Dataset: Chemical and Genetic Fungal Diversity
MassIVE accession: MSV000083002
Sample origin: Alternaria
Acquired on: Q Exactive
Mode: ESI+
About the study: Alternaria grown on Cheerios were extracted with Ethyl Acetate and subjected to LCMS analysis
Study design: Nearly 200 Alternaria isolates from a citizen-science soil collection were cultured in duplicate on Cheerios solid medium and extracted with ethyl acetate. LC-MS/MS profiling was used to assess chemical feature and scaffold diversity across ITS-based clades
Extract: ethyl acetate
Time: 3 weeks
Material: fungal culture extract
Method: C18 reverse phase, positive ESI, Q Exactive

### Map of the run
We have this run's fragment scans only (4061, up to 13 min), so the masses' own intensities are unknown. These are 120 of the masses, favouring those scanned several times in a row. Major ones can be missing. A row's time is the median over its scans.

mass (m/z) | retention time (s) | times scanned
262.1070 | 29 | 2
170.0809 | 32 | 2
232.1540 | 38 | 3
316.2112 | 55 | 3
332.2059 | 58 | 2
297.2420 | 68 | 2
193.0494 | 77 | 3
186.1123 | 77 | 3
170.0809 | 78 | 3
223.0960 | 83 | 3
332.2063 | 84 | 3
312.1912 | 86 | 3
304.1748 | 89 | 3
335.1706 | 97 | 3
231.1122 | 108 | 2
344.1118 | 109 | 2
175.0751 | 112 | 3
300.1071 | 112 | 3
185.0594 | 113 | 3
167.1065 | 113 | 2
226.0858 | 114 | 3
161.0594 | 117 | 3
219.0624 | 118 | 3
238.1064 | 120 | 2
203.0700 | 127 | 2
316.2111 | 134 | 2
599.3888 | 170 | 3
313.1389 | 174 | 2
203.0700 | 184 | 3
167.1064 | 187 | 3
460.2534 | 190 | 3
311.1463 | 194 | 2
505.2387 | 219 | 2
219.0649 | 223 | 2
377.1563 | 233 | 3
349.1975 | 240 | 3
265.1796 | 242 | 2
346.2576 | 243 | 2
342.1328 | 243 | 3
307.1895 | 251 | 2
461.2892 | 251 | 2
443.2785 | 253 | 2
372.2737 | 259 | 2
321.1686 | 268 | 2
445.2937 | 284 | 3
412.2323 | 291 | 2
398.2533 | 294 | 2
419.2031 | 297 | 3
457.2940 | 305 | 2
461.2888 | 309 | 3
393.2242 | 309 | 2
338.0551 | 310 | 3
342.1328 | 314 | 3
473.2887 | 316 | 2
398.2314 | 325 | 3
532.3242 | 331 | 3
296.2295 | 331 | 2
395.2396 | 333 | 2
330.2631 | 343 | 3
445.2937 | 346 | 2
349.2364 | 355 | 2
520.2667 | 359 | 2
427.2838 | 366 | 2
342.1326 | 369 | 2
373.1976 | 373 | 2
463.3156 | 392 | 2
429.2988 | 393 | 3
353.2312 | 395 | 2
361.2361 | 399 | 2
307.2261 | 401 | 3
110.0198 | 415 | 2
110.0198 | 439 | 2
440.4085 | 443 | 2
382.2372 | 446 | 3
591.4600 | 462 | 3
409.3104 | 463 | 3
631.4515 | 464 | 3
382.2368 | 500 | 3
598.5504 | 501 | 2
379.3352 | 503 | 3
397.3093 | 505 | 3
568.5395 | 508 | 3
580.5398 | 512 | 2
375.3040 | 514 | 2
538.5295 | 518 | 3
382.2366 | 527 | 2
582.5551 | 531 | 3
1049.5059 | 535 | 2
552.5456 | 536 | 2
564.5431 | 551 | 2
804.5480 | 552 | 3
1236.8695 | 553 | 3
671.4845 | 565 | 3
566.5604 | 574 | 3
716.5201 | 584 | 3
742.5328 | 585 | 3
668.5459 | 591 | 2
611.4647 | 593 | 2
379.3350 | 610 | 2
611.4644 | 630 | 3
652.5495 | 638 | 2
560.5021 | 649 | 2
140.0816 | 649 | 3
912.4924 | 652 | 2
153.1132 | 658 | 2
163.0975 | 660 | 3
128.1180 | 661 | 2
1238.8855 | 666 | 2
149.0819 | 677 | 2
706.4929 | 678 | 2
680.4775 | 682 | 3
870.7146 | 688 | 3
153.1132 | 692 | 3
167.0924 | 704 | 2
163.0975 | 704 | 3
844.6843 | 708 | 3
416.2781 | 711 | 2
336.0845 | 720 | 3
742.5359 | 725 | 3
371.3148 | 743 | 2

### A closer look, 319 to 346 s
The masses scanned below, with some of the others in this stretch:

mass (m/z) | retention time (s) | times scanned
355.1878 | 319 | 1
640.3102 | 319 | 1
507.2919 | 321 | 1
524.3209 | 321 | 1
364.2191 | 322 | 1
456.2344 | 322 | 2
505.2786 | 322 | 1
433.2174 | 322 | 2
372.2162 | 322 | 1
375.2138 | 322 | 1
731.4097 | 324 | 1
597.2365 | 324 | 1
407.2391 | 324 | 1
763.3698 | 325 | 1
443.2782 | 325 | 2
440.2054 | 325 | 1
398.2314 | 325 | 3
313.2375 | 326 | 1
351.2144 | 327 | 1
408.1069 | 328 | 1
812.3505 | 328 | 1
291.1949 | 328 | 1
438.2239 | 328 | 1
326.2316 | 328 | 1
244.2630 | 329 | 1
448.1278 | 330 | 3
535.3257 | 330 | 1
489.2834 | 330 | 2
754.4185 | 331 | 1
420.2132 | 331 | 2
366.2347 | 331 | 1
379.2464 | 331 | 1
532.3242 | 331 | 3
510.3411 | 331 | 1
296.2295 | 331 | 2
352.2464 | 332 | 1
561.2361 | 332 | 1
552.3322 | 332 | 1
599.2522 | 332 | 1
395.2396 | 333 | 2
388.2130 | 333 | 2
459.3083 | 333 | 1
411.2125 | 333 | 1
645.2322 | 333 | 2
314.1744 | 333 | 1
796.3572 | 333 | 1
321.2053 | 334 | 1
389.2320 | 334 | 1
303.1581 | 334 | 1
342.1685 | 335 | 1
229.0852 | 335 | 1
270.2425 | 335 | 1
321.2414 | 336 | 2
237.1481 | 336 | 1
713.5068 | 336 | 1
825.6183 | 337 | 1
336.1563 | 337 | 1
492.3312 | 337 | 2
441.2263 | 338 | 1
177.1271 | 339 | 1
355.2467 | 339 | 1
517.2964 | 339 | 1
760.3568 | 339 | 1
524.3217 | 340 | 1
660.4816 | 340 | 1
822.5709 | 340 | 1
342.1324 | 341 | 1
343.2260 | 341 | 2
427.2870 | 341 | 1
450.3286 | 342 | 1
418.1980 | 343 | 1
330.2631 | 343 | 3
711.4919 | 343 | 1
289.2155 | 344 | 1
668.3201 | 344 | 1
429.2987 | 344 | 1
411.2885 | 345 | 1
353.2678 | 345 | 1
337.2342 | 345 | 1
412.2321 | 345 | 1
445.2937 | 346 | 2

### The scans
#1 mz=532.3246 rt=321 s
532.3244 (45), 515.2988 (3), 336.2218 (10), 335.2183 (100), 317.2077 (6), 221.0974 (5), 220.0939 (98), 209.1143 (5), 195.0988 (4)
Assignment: Ion formula probably C28H47NNaO7+. A better scan would help confirm this.
Peaks: 532.3244 C28H47NNaO7+ precursor | 335.2183 C18H32NaO4+ (C10H15NO3 lost) | 317.2077 C18H30NaO3+ | 220.0939 C10H15NNaO3+ | 209.1143 C10H18NaO3+ | 195.0988 C9H16NaO3+

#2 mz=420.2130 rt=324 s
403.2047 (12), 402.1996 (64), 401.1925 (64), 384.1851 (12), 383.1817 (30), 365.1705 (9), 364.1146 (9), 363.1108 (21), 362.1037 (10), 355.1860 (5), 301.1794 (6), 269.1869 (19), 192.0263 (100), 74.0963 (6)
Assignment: Small ions: 74.0963 C4H12N+. No confident formula. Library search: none.

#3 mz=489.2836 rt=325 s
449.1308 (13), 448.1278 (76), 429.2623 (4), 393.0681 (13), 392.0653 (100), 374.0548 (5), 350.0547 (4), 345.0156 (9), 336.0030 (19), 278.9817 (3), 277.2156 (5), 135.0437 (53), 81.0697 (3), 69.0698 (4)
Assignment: Ion formula probably C28H41O7+. A better scan would help confirm this. Much of the strong signal is not assigned to this ion.

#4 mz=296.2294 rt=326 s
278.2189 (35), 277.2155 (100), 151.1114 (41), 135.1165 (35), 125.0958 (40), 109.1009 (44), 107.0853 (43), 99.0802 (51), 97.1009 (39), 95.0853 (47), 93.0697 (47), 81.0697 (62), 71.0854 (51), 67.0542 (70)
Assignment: The ion is C18H31O3+. What was isolated is the M+1 isotope of that ion.

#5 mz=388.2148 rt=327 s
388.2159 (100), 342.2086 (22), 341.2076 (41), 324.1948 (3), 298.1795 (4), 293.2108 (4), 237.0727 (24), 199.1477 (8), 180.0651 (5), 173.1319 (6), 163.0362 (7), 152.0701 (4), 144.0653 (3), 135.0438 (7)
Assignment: Precursor loses CH2O2 to 342.2086. Small ions: 173.1319 C13H17+, 152.0701 C8H10NO2+, 144.0653 C6H10NO3+. No confident formula. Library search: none.

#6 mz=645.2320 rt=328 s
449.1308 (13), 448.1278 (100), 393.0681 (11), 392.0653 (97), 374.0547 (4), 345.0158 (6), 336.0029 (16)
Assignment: Ion formula probably C33H39O13+. What was isolated is the M+2 isotope of that ion.

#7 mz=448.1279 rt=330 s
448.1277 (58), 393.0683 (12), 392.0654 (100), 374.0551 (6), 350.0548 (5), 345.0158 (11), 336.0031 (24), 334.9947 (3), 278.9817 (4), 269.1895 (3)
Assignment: Likely metal adduct ion.

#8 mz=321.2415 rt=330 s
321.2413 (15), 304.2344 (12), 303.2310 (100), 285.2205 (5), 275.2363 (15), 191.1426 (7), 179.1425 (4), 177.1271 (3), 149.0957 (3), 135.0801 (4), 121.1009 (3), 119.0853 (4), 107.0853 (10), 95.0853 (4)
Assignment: Tentatively 12,15-Epoxy-13,14-dimethyloctadeca-12,14,16-trienoic acid, CC=Cc1oc(CCCCCCCCCCC(=O)O)c(C)c1C or a related isomer (C20H32O3, [M+H]+).
Peaks: 321.2413 C20H33O3+ precursor | 303.2310 C20H31O2+ (H2O lost) | 285.2205 C20H29O+ (2 H2O lost) | 275.2363 C19H31O+ (CH2O2 lost) | 191.1426 C13H19O+ (C7H14O2 lost) | 179.1425 C12H19O+ (C8H14O2 lost) | 107.0853 C8H11+

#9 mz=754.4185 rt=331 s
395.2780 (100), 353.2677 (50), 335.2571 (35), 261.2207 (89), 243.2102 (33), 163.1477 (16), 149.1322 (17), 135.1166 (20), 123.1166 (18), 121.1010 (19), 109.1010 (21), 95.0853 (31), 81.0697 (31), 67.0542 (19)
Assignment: Small ions: 163.1477 C12H19+, 149.1322 C11H17+, 135.1166 C10H15+, 123.1166 C9H15+, 109.1010 C8H13+, 95.0853 C7H11+, 81.0697 C6H9+, 67.0542 C5H7+. Formula candidates: C35H64NO16+ 0.16. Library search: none.

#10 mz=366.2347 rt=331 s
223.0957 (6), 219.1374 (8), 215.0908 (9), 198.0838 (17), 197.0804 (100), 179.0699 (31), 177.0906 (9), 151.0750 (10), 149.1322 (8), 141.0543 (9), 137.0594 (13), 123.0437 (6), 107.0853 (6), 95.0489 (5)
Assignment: Likely formula C21H32O5 ([M+H]+, ion C21H33O5+). What was isolated is the M+1 isotope of that ion.

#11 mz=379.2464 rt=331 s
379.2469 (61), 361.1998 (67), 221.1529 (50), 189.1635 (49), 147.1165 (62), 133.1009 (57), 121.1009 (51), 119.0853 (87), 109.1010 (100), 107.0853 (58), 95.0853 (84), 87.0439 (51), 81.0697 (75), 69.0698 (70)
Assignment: Likely formula C22H34O5 ([M+H]+, ion C22H35O5+). Likely class: Prenol lipids.
Peaks: 379.2469 C22H35O5+ precursor | 221.1529 C14H21O2+ (C8H14O3 lost) | 189.1635 C14H21+ (C8H14O5 lost) | 147.1165 C11H15+ | 133.1009 C10H13+ | 119.0853 C9H11+ | 109.1010 C8H13+ | 107.0853 C8H11+ | 95.0853 C7H11+ | 87.0439 C4H7O2+ | 81.0697 C6H9+ | 69.0698 C5H9+

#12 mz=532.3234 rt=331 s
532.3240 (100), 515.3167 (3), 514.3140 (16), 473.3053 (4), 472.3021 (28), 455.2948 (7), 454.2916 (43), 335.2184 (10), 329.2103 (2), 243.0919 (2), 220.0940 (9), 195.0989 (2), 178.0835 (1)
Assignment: Likely formula C28H47NO7 ([M+Na]+, ion C28H47NNaO7+).
Peaks: 532.3240 C28H47NNaO7+ precursor | 514.3140 C28H45NNaO6+ (H2O lost) | 472.3021 C26H43NNaO5+ (C2H4O2 lost) | 454.2916 C26H41NNaO4+ (C2H6O3 lost) | 335.2184 C18H32NaO4+ (C10H15NO3 lost) | 329.2103 C21H29O3+ | 220.0940 C10H15NNaO3+ | 195.0989 C9H16NaO3+

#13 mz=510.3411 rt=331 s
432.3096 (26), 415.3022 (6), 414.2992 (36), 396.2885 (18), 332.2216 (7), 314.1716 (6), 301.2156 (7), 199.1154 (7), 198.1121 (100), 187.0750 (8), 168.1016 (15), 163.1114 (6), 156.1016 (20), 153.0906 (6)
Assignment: Comes out with scan 12, and the two masses fit one molecule, C28H47NO7, as [M+Na]+ there and [M+H]+ here. That would make the ion C28H48NO7+.
Peaks: 432.3096 C26H42NO4+ (C2H6O3 lost) | 414.2992 C26H40NO3+ | 396.2885 C26H38NO2+ | 332.2216 C20H30NO3+ (C8H18O4 lost) | 301.2156 C20H29O2+ | 198.1121 C10H16NO3+ | 187.0750 C12H11O2+ | 168.1016 C9H14NO2+ | 163.1114 C11H15O+ | 156.1016 C8H14NO2+ | 153.0906 C9H13O2+

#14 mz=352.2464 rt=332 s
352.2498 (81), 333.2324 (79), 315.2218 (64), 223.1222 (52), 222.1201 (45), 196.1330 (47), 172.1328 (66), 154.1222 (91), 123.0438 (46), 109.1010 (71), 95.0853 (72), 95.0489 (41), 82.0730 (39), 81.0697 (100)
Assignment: Ion formula probably C18H35NNaO4+. Another ion of the same compound would help confirm this.
Peaks: 196.1330 C11H18NO2+ | 172.1328 C9H18NO2+ (C9H17NaO2 lost) | 154.1222 C9H16NO+ (C9H19NaO3 lost) | 123.0438 C7H7O2+ | 109.1010 C8H13+ | 95.0853 C7H11+ | 95.0489 C6H7O+ | 81.0697 C6H9+

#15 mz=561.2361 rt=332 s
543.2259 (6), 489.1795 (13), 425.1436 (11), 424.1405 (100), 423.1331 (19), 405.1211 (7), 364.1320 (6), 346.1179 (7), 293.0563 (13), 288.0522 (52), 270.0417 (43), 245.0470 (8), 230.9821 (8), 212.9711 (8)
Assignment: Formula candidates: C27H37N4O7S+ 0.16. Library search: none.

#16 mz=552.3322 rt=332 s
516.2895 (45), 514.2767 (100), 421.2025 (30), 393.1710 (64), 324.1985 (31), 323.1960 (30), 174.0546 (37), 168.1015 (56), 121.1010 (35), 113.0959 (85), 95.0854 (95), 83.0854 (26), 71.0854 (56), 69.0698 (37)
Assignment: Small ions: 113.0959 C7H13O+, 95.0854 C7H11+, 83.0854 C6H11+, 71.0854 C5H11+, 69.0698 C5H9+. No confident formula. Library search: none.

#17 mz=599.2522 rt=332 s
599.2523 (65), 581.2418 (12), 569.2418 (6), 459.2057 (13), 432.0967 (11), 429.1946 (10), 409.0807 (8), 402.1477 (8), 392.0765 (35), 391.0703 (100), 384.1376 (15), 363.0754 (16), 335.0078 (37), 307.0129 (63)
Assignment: Precursor loses H2O to 581.2418. Formula candidates: C30H39N4O7S+ 0.20. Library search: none.

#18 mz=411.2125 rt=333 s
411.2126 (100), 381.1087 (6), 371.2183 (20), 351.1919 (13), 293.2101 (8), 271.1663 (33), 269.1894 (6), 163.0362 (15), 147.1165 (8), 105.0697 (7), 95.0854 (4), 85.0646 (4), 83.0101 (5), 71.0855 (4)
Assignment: Likely formula C23H32O5 ([M+Na]+, ion C23H32NaO5+).
Peaks: 411.2126 C23H32NaO5+ precursor | 351.1919 C21H28NaO3+ (C2H4O2 lost) | 293.2101 C18H29O3+ (C5H3NaO2 lost) | 271.1663 C16H24NaO2+ (C7H8O3 lost) | 269.1894 C19H25O+ (C4H7NaO4 lost) | 163.0362 C7H8NaO3+ | 147.1165 C11H15+ | 105.0697 C8H9+ | 95.0854 C7H11+ | 85.0646 C5H9O+ | 83.0101 C2H4NaO2+ | 71.0855 C5H11+

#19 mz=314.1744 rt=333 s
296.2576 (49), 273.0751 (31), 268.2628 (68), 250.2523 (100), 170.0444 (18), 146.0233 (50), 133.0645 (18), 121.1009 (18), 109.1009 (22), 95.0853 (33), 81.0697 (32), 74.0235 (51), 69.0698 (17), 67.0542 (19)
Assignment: Ion formula probably C19H24NO3+.
Peaks: 133.0645 C9H9O+ (C10H15NO2 lost) | 109.1009 C8H13+ | 95.0853 C7H11+ | 81.0697 C6H9+ | 74.0235 C2H4NO2+ | 69.0698 C5H9+ | 67.0542 C5H7+

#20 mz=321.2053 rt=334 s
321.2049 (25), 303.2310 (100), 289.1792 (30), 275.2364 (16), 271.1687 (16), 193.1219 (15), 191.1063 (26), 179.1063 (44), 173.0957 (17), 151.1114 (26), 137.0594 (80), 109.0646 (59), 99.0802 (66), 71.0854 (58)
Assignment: The ion is C19H29O4+.
Peaks: 321.2049 C19H29O4+ precursor | 289.1792 C18H25O3+ (CH4O lost) | 271.1687 C18H23O2+ | 193.1219 C12H17O2+ (C7H12O2 lost) | 191.1063 C12H15O2+ (C7H14O2 lost) | 179.1063 C11H15O2+ (C8H14O2 lost) | 173.0957 C12H13O+ (C7H16O3 lost) | 151.1114 C10H15O+ (C9H14O3 lost) | 137.0594 C8H9O2+ (C11H20O2 lost) | 109.0646 C7H9O+ | 99.0802 C6H11O+ | 71.0854 C5H11+

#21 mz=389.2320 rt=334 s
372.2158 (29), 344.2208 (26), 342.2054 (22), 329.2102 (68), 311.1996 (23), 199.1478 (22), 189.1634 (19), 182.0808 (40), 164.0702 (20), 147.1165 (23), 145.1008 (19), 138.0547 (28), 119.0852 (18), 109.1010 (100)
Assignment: Elutes with scan 18, and together they fit one molecule, C23H32O5, as [M+Na]+ there and [M+H]+ here. So this ion is probably C23H33O5+.
Peaks: 329.2102 C21H29O3+ (C2H4O2 lost) | 311.1996 C21H27O2+ (C2H6O3 lost) | 199.1478 C15H19+ (C8H14O5 lost) | 189.1634 C14H21+ | 147.1165 C11H15+ | 145.1008 C11H13+ | 119.0852 C9H11+ | 109.1010 C8H13+

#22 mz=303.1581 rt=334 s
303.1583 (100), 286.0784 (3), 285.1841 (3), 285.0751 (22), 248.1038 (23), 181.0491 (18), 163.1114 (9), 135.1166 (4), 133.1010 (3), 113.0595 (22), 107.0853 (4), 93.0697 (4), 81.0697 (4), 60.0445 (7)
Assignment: Likely formula C18H22O4 ([M+H]+, ion C18H23O4+).
Peaks: 303.1583 C18H23O4+ precursor | 248.1038 C14H16O4+• | 181.0491 C9H9O4+ (C9H14 lost) | 163.1114 C11H15O+ (C7H8O3 lost) | 135.1166 C10H15+ (C8H8O4 lost) | 133.1010 C10H13+ (C8H10O4 lost) | 113.0595 C6H9O2+ (C12H14O2 lost) | 107.0853 C8H11+ (C10H12O4 lost) | 93.0697 C7H9+ | 81.0697 C6H9+
Possible structures for C18H22O4 [M+H]+ (probability): Solanapyrone A, COc1cc(C2C(C)C=CC3CCCCC32)oc(=O)c1C=O 0.15 | prosolanapyrone III, CC=CC=CCCCCC=Cc1cc(OC)c(C=O)c(=O)o1 0.10 | C=C1CCC(=C(C)C)CC1CC1=C(O)C(=O)C(OC)=CC1=O 0.04 | other 0.71

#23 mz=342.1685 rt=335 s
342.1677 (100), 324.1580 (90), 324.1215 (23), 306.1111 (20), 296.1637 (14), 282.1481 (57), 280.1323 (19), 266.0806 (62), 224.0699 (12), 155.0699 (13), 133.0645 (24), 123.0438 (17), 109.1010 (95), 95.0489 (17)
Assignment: Ion formula probably C20H24NO4+.
Peaks: 342.1677 C20H24NO4+ precursor | 324.1580 C20H22NO3+ (H2O lost) | 296.1637 C19H22NO2+ (CH2O2 lost) | 282.1481 C18H20NO2+ (C2H4O2 lost) | 280.1323 C18H18NO2+ (C2H6O2 lost) | 224.0699 C14H10NO2+ (C6H14O2 lost) | 155.0699 C8H11O3+ (C12H13NO lost) | 133.0645 C9H9O+ | 123.0438 C7H7O2+ | 109.1010 C8H13+ | 95.0489 C6H7O+

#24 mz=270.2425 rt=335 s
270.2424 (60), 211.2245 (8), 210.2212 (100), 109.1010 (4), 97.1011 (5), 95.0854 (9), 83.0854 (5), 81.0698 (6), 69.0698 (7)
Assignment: Likely formula C16H31NO2 ([M+H]+, ion C16H32NO2+).
Peaks: 270.2424 C16H32NO2+ precursor | 210.2212 C14H28N+ (C2H4O2 lost) | 97.1011 C7H13+ (C9H19NO2 lost) | 95.0854 C7H11+ (C9H21NO2 lost) | 83.0854 C6H11+ (C10H21NO2 lost) | 81.0698 C6H9+ (C10H23NO2 lost) | 69.0698 C5H9+

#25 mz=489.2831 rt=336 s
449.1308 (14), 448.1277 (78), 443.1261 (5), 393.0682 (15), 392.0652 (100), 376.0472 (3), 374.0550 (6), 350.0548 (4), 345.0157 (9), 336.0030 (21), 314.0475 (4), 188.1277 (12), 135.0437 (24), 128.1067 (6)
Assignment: Ion formula probably C28H41O7+. A better scan would help confirm this. Much of the strong signal is not assigned to this ion.

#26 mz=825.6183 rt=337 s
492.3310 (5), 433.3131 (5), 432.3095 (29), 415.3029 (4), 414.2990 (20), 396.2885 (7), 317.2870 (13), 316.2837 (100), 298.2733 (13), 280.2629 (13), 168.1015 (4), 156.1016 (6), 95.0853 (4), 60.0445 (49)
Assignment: Small ions: 156.1016 C8H14NO2+, 60.0445 C2H6NO+. No confident formula. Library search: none.

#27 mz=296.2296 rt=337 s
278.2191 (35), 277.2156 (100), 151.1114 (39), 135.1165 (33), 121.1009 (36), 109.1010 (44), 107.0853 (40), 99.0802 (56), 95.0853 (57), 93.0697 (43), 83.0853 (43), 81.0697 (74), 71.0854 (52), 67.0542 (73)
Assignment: Likely formula C18H30O3 ([M+H]+, ion C18H31O3+). What was isolated is the M+1 isotope of that ion.

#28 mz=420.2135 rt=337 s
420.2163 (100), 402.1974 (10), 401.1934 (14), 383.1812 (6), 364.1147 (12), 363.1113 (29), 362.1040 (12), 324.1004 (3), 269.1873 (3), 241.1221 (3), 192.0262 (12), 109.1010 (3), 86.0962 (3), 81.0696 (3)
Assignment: Ion formula probably C24H31NNaO4+.

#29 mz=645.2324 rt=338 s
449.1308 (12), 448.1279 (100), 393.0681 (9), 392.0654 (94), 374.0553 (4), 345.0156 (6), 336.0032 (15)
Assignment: Ion formula probably C33H39O13+. What was isolated is the M+2 isotope of that ion.

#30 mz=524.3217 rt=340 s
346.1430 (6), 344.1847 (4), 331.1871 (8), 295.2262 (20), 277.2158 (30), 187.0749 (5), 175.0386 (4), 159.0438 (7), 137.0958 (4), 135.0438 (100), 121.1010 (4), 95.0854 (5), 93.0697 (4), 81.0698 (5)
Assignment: Likely formula C28H42O8 ([M+NH4]+, ion C28H46NO8+).
Peaks: 295.2262 C18H31O3+ | 277.2158 C18H29O2+ | 187.0749 C12H11O2+ | 175.0386 C10H7O3+ | 159.0438 C10H7O2+ | 137.0958 C9H13O+ | 135.0438 C8H7O2+ | 95.0854 C7H11+ | 81.0698 C6H9+

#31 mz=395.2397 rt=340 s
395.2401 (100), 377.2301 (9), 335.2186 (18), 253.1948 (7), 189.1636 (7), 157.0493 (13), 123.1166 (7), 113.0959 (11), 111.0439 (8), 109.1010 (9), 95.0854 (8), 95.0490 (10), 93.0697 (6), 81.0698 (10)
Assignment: Ion formula probably C20H36NaO6+.
Peaks: 395.2401 C20H36NaO6+ precursor | 377.2301 C20H34NaO5+ (H2O lost) | 335.2186 C18H32NaO4+ (C2H4O2 lost) | 253.1948 C19H25+ | 189.1636 C14H21+ | 157.0493 C7H9O4+ | 123.1166 C9H15+ | 113.0959 C7H13O+ | 111.0439 C6H7O2+ | 109.1010 C8H13+ | 95.0854 C7H11+ | 95.0490 C6H7O+ | 93.0697 C7H9+ | 81.0698 C6H9+

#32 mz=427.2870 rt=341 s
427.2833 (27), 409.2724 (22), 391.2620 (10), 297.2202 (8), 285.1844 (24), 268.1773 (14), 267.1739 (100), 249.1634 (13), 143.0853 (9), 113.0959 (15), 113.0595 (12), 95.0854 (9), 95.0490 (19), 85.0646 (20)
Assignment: Small ions: 143.0853 C11H11+, 113.0959 C7H13O+, 113.0595 C6H9O2+, 95.0854 C7H11+, 95.0490 C6H7O+, 85.0646 C5H9O+. No confident formula. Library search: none.

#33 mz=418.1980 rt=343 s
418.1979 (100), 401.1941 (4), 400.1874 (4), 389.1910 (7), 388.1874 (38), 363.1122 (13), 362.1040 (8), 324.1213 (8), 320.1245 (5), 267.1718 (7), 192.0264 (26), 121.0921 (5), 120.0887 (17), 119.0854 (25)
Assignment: The ion is C24H29NNaO4+. Another ion of the same compound would help confirm this.
Peaks: 418.1979 C24H29NNaO4+ precursor | 401.1941 C24H28NNaO3+• | 400.1874 C24H27NNaO3+ (H2O lost) | 388.1874 C23H27NNaO3+ (CH2O lost) | 320.1245 C18H19NNaO3+ (C6H10O lost) | 267.1718 C17H24NaO+ (C7H5NO3 lost) | 192.0264 C7H7NNaO4+ | 119.0854 C9H11+

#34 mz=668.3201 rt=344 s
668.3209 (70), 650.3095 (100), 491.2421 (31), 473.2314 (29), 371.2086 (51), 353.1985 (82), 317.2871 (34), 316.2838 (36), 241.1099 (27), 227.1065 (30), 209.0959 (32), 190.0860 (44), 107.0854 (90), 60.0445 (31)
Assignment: Precursor loses H2O to 650.3095. Small ions: 107.0854 C8H11+, 60.0445 C2H6NO+. No confident formula. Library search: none.

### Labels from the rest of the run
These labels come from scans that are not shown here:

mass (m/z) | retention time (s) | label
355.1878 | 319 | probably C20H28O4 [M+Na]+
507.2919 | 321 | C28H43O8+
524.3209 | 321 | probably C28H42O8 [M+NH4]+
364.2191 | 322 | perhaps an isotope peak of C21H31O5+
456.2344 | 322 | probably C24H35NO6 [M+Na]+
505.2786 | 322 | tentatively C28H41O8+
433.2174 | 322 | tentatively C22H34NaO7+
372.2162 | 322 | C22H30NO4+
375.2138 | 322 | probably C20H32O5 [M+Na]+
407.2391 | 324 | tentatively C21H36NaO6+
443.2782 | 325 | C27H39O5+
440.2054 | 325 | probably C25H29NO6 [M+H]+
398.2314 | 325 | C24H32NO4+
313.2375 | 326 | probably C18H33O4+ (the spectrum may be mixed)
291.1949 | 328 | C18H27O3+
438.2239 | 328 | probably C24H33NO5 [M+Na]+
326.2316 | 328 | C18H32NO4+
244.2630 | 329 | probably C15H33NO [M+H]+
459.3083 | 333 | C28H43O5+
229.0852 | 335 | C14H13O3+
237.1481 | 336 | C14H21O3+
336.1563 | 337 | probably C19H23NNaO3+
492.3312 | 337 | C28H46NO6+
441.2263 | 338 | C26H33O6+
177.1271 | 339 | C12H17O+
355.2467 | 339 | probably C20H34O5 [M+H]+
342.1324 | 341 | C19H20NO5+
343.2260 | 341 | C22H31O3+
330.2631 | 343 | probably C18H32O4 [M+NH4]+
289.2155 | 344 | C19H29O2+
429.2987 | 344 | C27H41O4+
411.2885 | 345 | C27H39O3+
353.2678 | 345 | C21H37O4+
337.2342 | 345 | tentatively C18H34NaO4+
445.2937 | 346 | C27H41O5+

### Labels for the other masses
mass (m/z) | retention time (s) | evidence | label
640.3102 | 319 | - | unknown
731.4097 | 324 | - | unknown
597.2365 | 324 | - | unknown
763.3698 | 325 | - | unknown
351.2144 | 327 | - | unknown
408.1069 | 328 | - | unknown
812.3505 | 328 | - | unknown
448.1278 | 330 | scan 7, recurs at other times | probably a metal adduct ion (perhaps background, or a peak's tail)
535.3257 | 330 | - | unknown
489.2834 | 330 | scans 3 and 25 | tentatively C28H41O7+ (the spectrum may be mixed)
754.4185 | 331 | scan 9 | unknown
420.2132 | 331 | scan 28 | tentatively C24H31NNaO4+
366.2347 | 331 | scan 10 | perhaps an isotope peak of C21H33O5+
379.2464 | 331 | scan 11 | probably C22H34O5 [M+H]+
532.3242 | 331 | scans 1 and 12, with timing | probably [M+Na]+ of the molecule that gives 510.3411 (C28H47NO7)
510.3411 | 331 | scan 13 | probably C28H47NO7 [M+H]+
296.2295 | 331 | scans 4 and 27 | perhaps an isotope peak of C18H31O3+
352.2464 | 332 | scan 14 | tentatively C18H35NNaO4+
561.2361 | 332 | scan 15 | unknown
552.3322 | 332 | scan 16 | unknown
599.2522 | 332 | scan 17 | unknown
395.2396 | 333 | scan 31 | tentatively C20H36NaO6+
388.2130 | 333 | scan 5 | unknown
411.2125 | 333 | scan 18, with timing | probably [M+Na]+ of the molecule that gives 389.2320 (C23H32O5)
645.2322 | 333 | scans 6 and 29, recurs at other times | perhaps an isotope peak of C33H39O13+ (perhaps background, or a peak's tail)
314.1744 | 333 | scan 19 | tentatively C19H24NO3+
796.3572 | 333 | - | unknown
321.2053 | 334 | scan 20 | C19H29O4+
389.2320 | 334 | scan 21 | probably C23H32O5 [M+H]+
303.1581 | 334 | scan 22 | probably C18H22O4 [M+H]+
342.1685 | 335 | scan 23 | tentatively C20H24NO4+
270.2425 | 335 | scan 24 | probably C16H31NO2 [M+H]+
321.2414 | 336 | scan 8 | tentatively 12,15-Epoxy-13,14-dimethyloctadeca-12,14,16-trienoic acid or an isomer, C20H32O3 [M+H]+
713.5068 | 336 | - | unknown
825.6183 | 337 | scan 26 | unknown
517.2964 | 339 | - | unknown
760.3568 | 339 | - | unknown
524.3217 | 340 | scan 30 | probably C28H42O8 [M+NH4]+
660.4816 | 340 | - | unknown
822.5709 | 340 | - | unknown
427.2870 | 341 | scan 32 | unknown
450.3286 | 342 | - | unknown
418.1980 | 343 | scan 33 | probably C24H29NNaO4+
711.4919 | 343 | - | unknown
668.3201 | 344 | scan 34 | unknown
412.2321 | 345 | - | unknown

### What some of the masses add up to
- At 331 s, 2 masses probably come from one molecule, C28H47NO7: 510.3411 [M+H]+ and 532.3242 [M+Na]+.
- At 334 s, 2 masses probably come from one molecule, C23H32O5: 389.2320 [M+H]+ and 411.2125 [M+Na]+.